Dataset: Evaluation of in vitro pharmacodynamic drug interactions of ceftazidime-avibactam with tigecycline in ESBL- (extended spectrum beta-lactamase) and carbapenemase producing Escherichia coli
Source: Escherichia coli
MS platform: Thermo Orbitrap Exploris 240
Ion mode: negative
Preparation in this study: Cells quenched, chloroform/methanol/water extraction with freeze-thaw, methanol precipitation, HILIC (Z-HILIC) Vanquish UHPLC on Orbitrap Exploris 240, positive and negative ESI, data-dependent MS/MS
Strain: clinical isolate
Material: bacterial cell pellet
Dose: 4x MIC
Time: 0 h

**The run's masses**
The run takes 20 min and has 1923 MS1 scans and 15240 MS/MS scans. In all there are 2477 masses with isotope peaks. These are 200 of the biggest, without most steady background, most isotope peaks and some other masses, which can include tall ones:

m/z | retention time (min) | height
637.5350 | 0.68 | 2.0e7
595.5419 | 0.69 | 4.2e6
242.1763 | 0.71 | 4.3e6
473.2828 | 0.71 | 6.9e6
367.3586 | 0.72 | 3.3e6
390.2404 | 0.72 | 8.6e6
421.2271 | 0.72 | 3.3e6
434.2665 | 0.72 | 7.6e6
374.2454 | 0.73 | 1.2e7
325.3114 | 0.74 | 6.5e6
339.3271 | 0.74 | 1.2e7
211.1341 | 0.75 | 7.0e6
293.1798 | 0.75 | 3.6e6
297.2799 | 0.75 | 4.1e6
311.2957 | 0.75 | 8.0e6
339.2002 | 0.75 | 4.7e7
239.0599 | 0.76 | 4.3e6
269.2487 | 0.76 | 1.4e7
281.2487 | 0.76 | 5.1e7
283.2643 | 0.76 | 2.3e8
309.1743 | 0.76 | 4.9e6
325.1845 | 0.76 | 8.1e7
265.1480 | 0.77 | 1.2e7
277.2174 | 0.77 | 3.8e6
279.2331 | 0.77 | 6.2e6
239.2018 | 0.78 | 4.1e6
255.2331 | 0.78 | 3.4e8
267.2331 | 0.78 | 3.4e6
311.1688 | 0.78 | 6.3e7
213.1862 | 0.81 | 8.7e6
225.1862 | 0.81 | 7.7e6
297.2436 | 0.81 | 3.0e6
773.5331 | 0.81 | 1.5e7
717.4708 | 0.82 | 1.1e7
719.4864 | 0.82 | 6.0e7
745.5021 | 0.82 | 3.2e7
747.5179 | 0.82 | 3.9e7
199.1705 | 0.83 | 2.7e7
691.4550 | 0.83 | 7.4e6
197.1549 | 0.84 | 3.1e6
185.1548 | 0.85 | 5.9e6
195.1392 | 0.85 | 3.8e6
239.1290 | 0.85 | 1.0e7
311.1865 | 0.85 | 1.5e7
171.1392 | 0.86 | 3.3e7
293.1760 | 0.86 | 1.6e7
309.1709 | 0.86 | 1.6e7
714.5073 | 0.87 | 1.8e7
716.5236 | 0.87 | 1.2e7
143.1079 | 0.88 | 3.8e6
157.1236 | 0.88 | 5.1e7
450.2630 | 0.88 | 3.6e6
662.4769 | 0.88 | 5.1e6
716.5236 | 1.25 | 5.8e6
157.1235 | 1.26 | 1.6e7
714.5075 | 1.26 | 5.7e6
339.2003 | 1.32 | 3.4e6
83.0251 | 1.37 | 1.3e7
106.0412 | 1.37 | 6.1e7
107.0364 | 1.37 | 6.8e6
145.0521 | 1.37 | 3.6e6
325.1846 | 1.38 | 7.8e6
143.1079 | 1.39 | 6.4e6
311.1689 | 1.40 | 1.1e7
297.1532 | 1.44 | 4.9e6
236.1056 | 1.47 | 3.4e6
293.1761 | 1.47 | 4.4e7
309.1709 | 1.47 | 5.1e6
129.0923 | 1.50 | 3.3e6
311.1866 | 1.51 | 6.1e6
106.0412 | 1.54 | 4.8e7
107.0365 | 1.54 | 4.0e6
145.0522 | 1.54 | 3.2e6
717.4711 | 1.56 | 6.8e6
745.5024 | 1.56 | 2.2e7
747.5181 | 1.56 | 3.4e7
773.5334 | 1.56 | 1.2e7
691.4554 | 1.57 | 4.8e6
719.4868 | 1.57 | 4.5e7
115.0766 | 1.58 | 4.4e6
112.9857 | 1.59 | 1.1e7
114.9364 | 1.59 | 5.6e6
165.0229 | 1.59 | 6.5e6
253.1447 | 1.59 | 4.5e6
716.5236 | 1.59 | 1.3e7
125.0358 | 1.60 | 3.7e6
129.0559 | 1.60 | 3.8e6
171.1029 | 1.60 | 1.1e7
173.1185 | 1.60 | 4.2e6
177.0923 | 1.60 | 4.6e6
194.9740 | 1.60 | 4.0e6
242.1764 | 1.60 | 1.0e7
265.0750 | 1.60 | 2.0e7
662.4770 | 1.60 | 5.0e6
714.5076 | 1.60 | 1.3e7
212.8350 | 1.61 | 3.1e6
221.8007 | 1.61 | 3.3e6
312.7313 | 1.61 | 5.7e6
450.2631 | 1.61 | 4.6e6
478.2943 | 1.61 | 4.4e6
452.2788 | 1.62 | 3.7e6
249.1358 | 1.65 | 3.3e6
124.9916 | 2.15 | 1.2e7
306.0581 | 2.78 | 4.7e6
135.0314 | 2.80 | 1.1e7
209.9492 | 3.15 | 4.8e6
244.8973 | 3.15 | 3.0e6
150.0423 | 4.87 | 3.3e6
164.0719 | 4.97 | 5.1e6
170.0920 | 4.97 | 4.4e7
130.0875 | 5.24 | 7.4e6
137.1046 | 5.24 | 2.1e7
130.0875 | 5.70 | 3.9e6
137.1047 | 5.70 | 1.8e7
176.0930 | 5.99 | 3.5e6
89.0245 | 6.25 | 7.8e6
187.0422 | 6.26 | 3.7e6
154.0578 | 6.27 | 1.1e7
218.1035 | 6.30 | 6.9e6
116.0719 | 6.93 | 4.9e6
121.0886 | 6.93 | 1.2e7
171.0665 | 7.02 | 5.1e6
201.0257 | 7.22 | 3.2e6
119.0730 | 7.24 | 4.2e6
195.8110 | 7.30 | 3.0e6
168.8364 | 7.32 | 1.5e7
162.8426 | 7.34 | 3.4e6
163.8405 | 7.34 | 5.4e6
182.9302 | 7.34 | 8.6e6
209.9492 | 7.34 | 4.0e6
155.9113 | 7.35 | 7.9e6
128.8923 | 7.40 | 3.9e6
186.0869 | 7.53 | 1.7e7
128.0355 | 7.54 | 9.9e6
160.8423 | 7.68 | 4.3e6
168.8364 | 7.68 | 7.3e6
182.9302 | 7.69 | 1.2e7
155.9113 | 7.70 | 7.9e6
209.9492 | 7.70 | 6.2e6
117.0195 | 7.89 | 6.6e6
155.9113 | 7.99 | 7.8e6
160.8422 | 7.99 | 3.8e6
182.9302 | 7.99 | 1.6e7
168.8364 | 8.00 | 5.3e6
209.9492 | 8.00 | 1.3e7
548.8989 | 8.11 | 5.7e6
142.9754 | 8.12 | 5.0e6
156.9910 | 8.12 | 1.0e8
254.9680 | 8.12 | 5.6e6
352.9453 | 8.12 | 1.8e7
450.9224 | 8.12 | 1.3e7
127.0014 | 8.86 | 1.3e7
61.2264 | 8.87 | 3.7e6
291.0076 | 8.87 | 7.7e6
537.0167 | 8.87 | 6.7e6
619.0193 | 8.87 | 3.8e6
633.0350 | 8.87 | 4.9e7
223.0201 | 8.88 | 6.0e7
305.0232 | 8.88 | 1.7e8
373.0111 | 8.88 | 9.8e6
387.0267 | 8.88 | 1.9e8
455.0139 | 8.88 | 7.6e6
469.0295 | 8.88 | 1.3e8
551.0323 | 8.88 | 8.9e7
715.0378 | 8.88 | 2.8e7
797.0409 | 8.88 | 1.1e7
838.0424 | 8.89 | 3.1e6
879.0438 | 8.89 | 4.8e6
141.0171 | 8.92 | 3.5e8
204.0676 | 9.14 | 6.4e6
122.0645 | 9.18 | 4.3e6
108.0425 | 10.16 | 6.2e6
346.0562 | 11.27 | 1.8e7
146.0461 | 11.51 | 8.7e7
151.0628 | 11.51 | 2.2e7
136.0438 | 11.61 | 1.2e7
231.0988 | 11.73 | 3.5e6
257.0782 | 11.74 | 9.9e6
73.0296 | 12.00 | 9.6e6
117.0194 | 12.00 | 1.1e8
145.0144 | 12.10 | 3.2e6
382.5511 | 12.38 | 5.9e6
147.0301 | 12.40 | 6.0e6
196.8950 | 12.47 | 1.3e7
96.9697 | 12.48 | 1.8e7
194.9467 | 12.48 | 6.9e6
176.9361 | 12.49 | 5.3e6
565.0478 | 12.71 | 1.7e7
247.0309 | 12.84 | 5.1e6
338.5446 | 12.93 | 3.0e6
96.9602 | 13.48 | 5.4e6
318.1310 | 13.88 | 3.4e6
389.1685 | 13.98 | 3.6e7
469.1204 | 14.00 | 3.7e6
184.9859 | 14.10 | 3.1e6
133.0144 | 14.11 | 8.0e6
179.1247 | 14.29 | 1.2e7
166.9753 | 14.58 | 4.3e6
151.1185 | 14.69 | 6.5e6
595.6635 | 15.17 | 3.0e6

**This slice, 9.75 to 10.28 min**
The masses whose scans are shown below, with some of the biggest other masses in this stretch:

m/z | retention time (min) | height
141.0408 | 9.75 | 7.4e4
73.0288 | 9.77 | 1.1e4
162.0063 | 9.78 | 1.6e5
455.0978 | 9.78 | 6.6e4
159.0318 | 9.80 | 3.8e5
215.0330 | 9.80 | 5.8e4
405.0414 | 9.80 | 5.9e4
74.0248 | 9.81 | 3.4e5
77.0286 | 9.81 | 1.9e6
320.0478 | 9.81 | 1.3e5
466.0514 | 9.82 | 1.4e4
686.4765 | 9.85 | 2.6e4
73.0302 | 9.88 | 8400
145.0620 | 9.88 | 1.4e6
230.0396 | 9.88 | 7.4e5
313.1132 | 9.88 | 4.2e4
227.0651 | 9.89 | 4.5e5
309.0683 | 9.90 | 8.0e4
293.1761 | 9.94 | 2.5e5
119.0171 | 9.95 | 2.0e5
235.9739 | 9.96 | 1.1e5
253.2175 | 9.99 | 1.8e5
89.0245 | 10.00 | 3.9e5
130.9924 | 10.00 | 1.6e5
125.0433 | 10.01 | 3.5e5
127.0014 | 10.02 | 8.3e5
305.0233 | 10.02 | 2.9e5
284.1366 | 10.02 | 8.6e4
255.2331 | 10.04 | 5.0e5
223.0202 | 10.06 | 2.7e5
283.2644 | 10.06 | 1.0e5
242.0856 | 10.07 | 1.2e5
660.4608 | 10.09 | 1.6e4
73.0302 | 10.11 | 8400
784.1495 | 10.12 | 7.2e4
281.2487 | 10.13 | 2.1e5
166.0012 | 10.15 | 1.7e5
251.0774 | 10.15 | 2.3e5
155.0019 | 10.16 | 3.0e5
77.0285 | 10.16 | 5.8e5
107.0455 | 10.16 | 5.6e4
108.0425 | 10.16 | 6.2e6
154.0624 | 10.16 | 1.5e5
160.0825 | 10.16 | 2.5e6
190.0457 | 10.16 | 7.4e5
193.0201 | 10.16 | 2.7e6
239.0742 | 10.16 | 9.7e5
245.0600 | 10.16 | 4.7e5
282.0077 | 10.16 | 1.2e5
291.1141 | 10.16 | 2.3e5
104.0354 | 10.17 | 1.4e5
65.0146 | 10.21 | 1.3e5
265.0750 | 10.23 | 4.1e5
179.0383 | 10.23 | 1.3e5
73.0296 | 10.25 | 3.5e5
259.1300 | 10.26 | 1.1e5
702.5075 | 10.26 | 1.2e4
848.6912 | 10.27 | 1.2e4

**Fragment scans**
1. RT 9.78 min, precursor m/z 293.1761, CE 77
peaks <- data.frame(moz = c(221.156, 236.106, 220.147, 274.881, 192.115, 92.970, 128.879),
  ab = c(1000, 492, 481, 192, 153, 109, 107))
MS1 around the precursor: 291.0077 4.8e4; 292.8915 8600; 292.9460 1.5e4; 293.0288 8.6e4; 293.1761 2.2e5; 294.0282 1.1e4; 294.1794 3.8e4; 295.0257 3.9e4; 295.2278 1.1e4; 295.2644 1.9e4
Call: Ranked ion formulas (unconfirmed): C17H25O4- 0.85. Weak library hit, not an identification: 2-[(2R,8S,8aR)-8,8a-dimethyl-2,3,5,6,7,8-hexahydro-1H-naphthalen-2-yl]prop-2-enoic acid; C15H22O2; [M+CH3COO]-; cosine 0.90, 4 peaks.

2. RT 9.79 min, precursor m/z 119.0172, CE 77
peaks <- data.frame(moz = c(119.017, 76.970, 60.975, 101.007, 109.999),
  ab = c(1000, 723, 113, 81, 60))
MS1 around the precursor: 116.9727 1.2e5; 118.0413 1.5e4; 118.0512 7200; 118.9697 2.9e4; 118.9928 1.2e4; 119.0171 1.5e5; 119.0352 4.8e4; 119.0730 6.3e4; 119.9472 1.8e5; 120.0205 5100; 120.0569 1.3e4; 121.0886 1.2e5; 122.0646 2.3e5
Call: Tentative composition C4H7O2S-. The spectrum may be mixed.
Fragment ions: 119.017 C4H7O2S- precursor | 101.007 C4H5OS- loss of H2O | 76.970 CHO2S- loss of C3H6 | 60.975 CHOS- loss of C3H6O

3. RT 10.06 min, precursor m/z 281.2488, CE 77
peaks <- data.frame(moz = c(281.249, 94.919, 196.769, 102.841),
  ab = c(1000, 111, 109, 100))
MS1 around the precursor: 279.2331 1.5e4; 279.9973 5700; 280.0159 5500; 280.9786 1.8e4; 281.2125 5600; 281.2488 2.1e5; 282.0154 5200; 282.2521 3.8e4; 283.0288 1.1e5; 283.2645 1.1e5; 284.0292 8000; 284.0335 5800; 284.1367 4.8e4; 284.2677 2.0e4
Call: The ion is C18H33O2-. This scan alone may not settle the call.

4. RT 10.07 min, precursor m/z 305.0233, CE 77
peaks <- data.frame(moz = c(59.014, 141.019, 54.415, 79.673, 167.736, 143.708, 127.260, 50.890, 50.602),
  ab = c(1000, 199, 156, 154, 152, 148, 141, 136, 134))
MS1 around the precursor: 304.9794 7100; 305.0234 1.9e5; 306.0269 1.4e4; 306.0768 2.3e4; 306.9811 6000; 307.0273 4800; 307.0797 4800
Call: Likely salt cluster ion: C8H12O8Na3-. This scan alone may not settle the call.

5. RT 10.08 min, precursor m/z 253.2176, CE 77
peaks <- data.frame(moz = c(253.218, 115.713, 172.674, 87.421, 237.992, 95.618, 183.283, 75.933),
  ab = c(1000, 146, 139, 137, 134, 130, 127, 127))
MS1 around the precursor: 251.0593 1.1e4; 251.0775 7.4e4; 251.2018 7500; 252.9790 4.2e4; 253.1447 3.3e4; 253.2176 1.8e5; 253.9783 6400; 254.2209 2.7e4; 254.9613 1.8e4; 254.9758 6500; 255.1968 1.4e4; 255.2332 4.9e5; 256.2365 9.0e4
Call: The ion is C16H29O2-. This scan alone may not settle the call.

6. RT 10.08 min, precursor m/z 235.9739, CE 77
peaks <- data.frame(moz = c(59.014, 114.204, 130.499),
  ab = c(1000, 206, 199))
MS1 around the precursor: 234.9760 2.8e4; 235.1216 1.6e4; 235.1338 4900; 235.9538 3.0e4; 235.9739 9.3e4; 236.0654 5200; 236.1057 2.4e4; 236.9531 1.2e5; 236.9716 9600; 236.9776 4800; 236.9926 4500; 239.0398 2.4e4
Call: Likely inorganic or metal-containing ion. This scan alone may not settle the call.

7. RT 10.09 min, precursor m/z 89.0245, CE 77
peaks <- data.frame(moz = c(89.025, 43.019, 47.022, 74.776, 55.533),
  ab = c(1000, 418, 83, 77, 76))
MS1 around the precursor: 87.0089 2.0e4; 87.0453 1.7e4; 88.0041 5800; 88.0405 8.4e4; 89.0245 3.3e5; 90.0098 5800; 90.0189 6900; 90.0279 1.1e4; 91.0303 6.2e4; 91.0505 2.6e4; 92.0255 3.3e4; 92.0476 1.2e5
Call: The ion is C3H5O3-. This scan alone may not settle the call.
Fragment ions: 89.025 C3H5O3- precursor | 43.019 C2H3O- loss of CH2O2

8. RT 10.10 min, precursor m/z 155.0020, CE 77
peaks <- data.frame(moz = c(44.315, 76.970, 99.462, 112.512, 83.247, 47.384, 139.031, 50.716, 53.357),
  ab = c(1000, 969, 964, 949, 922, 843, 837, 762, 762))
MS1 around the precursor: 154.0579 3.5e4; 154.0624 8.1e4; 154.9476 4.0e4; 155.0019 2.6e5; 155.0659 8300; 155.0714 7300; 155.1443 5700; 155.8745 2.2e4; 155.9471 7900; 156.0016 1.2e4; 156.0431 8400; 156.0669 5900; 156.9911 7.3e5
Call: Tentative composition C3H7O5S-. This scan alone may not settle the call. Some main peaks are unassigned, so the spectrum may be mixed.

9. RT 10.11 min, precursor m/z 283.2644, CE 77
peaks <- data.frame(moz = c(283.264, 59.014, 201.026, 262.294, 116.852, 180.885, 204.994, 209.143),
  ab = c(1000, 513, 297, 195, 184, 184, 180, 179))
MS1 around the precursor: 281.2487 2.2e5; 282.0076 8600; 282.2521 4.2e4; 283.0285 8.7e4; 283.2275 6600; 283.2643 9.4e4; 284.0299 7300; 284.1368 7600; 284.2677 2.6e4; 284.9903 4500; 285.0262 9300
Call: Ion C18H35O2-, likely [M-H]- of C18H36O2; structure open.

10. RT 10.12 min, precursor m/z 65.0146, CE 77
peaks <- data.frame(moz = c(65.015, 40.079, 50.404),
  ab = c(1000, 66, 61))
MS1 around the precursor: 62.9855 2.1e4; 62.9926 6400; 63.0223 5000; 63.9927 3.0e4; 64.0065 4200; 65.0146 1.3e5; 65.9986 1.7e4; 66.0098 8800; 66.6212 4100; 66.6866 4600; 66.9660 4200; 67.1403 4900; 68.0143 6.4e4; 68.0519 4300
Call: The ion is C3HN2-. This scan alone may not settle the call.

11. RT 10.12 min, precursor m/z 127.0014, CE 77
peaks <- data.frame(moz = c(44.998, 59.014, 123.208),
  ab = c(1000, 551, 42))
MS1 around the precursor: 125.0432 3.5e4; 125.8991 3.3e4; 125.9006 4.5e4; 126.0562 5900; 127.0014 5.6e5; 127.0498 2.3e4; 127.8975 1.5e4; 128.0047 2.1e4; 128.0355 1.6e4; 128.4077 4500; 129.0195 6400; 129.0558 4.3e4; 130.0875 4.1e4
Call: Likely salt cluster ion: C3H4O4Na-.

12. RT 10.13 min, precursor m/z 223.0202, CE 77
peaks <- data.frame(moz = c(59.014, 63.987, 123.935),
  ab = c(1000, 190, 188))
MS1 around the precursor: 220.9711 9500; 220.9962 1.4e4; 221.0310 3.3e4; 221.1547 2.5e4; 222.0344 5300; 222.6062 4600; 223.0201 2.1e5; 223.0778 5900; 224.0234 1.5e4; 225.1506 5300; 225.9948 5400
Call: Likely salt cluster ion: C6H9O6Na2-. This scan alone may not settle the call.

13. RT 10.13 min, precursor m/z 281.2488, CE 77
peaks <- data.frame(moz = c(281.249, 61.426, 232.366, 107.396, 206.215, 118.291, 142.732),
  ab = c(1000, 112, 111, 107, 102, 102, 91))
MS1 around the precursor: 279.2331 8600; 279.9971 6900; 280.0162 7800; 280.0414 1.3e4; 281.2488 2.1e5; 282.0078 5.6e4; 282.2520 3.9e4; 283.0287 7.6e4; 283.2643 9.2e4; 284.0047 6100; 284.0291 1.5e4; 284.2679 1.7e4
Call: Tentative composition C18H33O2-. This scan alone may not settle the call.

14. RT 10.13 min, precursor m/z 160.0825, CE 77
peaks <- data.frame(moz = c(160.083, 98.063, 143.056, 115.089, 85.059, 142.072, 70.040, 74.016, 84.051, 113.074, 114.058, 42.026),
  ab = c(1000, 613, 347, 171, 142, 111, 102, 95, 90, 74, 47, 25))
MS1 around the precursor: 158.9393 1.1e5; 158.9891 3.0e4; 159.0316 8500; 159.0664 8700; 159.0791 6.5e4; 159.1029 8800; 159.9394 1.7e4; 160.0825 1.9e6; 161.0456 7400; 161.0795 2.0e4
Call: Mass differences fit NH3 to 143.056, H2O to 142.072.

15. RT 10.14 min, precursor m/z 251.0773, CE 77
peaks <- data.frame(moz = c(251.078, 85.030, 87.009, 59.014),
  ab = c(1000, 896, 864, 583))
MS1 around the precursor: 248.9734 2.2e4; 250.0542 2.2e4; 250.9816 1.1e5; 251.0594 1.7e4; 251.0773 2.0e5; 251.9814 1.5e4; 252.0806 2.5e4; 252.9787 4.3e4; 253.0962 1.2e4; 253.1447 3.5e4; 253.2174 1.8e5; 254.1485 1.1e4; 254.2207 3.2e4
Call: Ion C9H15O8-, likely [M-H]- of C9H16O8; structure open.
Fragment ions: 251.078 C9H15O8- precursor | 87.009 C3H3O3- | 85.030 C4H5O2- | 59.014 C2H3O2-
Structure candidates, most likely first: methyl 4,5,6,7,8-pentahydroxy-3-oxooctanoate, COC(=O)CC(=O)C(O)C(O)C(O)C(O)CO as [M-H]- (0.28) | 2-O-acetyl-rhamnose, CC(=O)OC1C(O)OC(C)C(O)C1O as [M+HCOO]- (0.09) | 4,6,7,8-tetrahydroxy-5-methoxy-2-oxooctanoic acid, COC(C(O)CC(=O)C(=O)O)C(O)C(O)CO as [M-H]- (0.08) | other (0.55)

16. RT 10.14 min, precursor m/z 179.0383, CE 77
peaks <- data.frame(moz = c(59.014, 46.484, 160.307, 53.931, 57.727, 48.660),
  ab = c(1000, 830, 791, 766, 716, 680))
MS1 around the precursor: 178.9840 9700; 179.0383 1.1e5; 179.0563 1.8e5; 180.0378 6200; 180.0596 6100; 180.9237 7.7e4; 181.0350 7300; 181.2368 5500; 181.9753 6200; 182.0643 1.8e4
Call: The ion is C6H11O4S-. This scan alone may not settle the call. Some main peaks are unassigned, so the spectrum may be mixed. The spectrum may be mixed.

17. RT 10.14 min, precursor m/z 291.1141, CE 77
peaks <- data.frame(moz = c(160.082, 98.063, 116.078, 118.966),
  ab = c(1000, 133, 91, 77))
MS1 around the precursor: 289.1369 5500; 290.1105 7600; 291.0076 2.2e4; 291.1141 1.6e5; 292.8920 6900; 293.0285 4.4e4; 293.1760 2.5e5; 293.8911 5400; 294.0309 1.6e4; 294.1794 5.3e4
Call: Tentative composition C18H15N2O2-. Some main peaks are unassigned, so the spectrum may be mixed.

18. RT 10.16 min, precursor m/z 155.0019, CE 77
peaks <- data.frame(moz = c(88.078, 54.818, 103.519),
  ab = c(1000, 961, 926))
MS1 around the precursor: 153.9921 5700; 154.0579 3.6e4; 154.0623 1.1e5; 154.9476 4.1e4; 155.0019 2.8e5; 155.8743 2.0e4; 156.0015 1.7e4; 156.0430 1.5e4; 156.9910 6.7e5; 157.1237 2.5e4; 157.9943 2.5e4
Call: Tentative composition C3H7O5S-. This scan alone may not settle the call.

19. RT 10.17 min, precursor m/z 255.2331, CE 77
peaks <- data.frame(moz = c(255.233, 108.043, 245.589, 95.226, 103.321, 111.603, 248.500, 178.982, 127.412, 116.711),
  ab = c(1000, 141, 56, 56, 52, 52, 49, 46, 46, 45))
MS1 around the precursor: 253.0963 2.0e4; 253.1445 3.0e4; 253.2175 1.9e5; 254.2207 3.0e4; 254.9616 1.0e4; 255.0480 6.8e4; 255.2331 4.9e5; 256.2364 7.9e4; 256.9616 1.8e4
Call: The ion is C16H31O2-. This scan alone may not settle the call.

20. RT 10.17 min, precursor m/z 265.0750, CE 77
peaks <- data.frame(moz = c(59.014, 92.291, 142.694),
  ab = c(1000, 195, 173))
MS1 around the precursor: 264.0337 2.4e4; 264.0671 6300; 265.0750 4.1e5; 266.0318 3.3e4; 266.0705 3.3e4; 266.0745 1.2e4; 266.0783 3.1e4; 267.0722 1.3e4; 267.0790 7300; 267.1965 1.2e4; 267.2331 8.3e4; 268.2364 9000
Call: The ion is C10H17O6S-. This scan alone may not settle the call.
Fragment ions: 59.014 C2H3O2-

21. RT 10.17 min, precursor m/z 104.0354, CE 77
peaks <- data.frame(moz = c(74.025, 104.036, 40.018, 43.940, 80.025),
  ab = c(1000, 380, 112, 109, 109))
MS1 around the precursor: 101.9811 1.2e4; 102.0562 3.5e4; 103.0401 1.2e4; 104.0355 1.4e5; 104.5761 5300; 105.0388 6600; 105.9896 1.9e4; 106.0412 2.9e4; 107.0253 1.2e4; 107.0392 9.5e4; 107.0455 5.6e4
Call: Ion C3H6NO3-, likely [M-H]- of C3H7NO3; structure open.
Fragment ions: 104.036 C3H6NO3- precursor | 74.025 C2H4NO2- loss of CH2O
Structure candidates for C3H7NO3 [M-H]-, most likely first: SERINE, NC(CO)C(=O)O (0.36) | other (0.64)

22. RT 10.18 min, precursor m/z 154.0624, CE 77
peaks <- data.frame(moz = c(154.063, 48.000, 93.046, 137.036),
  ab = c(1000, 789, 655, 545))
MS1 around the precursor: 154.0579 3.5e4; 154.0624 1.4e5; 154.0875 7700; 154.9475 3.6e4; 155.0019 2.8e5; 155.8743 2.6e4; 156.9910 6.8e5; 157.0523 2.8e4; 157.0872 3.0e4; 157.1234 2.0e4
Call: The ion is C6H8N3O2-. Likely class: Carboxylic acids and derivatives.
Fragment ions: 154.063 C6H8N3O2- precursor | 137.036 C6H5N2O2- loss of NH3 | 93.046 C5H5N2- loss of CH3NO2 | 48.000 C4-•

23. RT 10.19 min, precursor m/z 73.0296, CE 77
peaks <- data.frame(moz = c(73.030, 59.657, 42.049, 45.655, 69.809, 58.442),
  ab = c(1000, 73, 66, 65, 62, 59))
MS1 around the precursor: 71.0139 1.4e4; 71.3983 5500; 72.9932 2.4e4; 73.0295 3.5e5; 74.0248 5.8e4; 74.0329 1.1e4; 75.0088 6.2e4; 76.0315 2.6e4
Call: Tentative composition C3H5O2-. This scan alone may not settle the call.

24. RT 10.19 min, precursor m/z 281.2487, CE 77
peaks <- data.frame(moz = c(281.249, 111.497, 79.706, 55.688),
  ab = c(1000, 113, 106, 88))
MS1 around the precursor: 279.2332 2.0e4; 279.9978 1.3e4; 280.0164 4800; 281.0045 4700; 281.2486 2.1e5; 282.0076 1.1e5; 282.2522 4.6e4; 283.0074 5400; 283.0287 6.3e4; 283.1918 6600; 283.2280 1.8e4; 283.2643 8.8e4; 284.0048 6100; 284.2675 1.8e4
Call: The ion is C18H33O2-. This scan alone may not settle the call.

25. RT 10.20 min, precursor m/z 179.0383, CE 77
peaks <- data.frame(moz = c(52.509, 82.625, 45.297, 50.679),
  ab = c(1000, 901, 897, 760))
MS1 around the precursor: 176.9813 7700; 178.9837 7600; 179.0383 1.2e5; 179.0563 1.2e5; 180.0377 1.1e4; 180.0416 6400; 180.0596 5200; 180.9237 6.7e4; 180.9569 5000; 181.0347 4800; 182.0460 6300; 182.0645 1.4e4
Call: Tentative composition C6H11O4S-. This scan alone may not settle the call. Some main peaks are unassigned, so the spectrum may be mixed. The spectrum may be mixed.

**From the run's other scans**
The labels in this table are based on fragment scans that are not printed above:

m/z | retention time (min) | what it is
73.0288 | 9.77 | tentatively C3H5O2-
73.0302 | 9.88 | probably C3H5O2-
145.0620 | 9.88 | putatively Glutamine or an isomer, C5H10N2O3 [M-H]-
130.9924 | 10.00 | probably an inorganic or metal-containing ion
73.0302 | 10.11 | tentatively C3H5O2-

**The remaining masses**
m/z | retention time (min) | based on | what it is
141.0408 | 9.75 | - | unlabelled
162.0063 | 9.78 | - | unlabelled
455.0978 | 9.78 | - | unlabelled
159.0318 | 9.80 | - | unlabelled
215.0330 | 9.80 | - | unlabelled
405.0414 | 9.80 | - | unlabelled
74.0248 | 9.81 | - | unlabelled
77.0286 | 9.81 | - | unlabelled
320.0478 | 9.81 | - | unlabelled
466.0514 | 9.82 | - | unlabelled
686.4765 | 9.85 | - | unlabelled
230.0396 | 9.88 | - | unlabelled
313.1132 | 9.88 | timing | probably [2M+Na-2H]- of the molecule that gives 145.0620 (putatively Glutamine or an isomer)
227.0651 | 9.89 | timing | probably [M-H+CH3COONa]- of the molecule that gives 145.0620 (putatively Glutamine or an isomer)
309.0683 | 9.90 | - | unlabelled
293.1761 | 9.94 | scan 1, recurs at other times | unlabelled (perhaps background, or a peak's tail)
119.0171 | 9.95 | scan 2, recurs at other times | tentatively C4H7O2S- (the spectrum may be mixed) (perhaps background, or a peak's tail)
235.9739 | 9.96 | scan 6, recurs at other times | probably an inorganic or metal-containing ion (perhaps background, or a peak's tail)
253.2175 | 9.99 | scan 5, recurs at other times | probably C16H29O2- (perhaps background, or a peak's tail)
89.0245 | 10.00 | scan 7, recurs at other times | probably C3H5O3- (perhaps background, or a peak's tail)
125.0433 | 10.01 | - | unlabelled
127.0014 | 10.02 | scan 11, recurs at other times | probably a salt cluster ion (perhaps background, or a peak's tail)
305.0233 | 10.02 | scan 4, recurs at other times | probably a salt cluster ion (perhaps background, or a peak's tail)
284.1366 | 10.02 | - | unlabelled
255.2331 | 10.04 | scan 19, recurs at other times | probably C16H31O2- (perhaps background, or a peak's tail)
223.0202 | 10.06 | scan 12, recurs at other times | probably a salt cluster ion (perhaps background, or a peak's tail)
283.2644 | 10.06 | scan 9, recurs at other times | probably C18H36O2 [M-H]- (perhaps background, or a peak's tail)
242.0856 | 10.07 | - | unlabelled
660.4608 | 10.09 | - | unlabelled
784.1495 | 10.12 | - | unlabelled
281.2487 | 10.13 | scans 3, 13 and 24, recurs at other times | probably C18H33O2- (perhaps background, or a peak's tail)
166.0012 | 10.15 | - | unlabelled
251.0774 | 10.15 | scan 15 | probably C9H16O8 [M-H]-
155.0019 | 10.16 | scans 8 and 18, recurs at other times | tentatively C3H7O5S- (the spectrum may be mixed) (perhaps background, or a peak's tail)
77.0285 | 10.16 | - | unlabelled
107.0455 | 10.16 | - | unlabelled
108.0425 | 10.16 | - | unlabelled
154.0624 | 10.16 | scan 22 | C6H8N3O2-
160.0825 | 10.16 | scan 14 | unlabelled
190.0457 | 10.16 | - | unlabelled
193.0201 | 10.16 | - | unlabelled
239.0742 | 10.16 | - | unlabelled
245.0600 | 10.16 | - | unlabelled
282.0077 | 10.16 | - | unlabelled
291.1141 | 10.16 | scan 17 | tentatively C18H15N2O2- (the spectrum may be mixed)
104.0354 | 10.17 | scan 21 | probably C3H7NO3 [M-H]-
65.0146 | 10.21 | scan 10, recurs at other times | probably C3HN2- (perhaps background, or a peak's tail)
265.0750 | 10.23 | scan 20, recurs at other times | probably C10H17O6S- (perhaps background, or a peak's tail)
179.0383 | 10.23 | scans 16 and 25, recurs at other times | probably C6H11O4S- (the spectrum may be mixed) (perhaps background, or a peak's tail)
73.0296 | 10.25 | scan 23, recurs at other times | tentatively C3H5O2- (perhaps background, or a peak's tail)
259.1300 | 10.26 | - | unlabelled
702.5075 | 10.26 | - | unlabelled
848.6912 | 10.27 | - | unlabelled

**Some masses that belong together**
- At 9.88 min, 3 masses probably come from one molecule, putatively Glutamine or an isomer (C5H10N2O3): 145.0620 [M-H]-, 227.0651 [M-H+CH3COONa]- and 313.1132 [2M+Na-2H]-.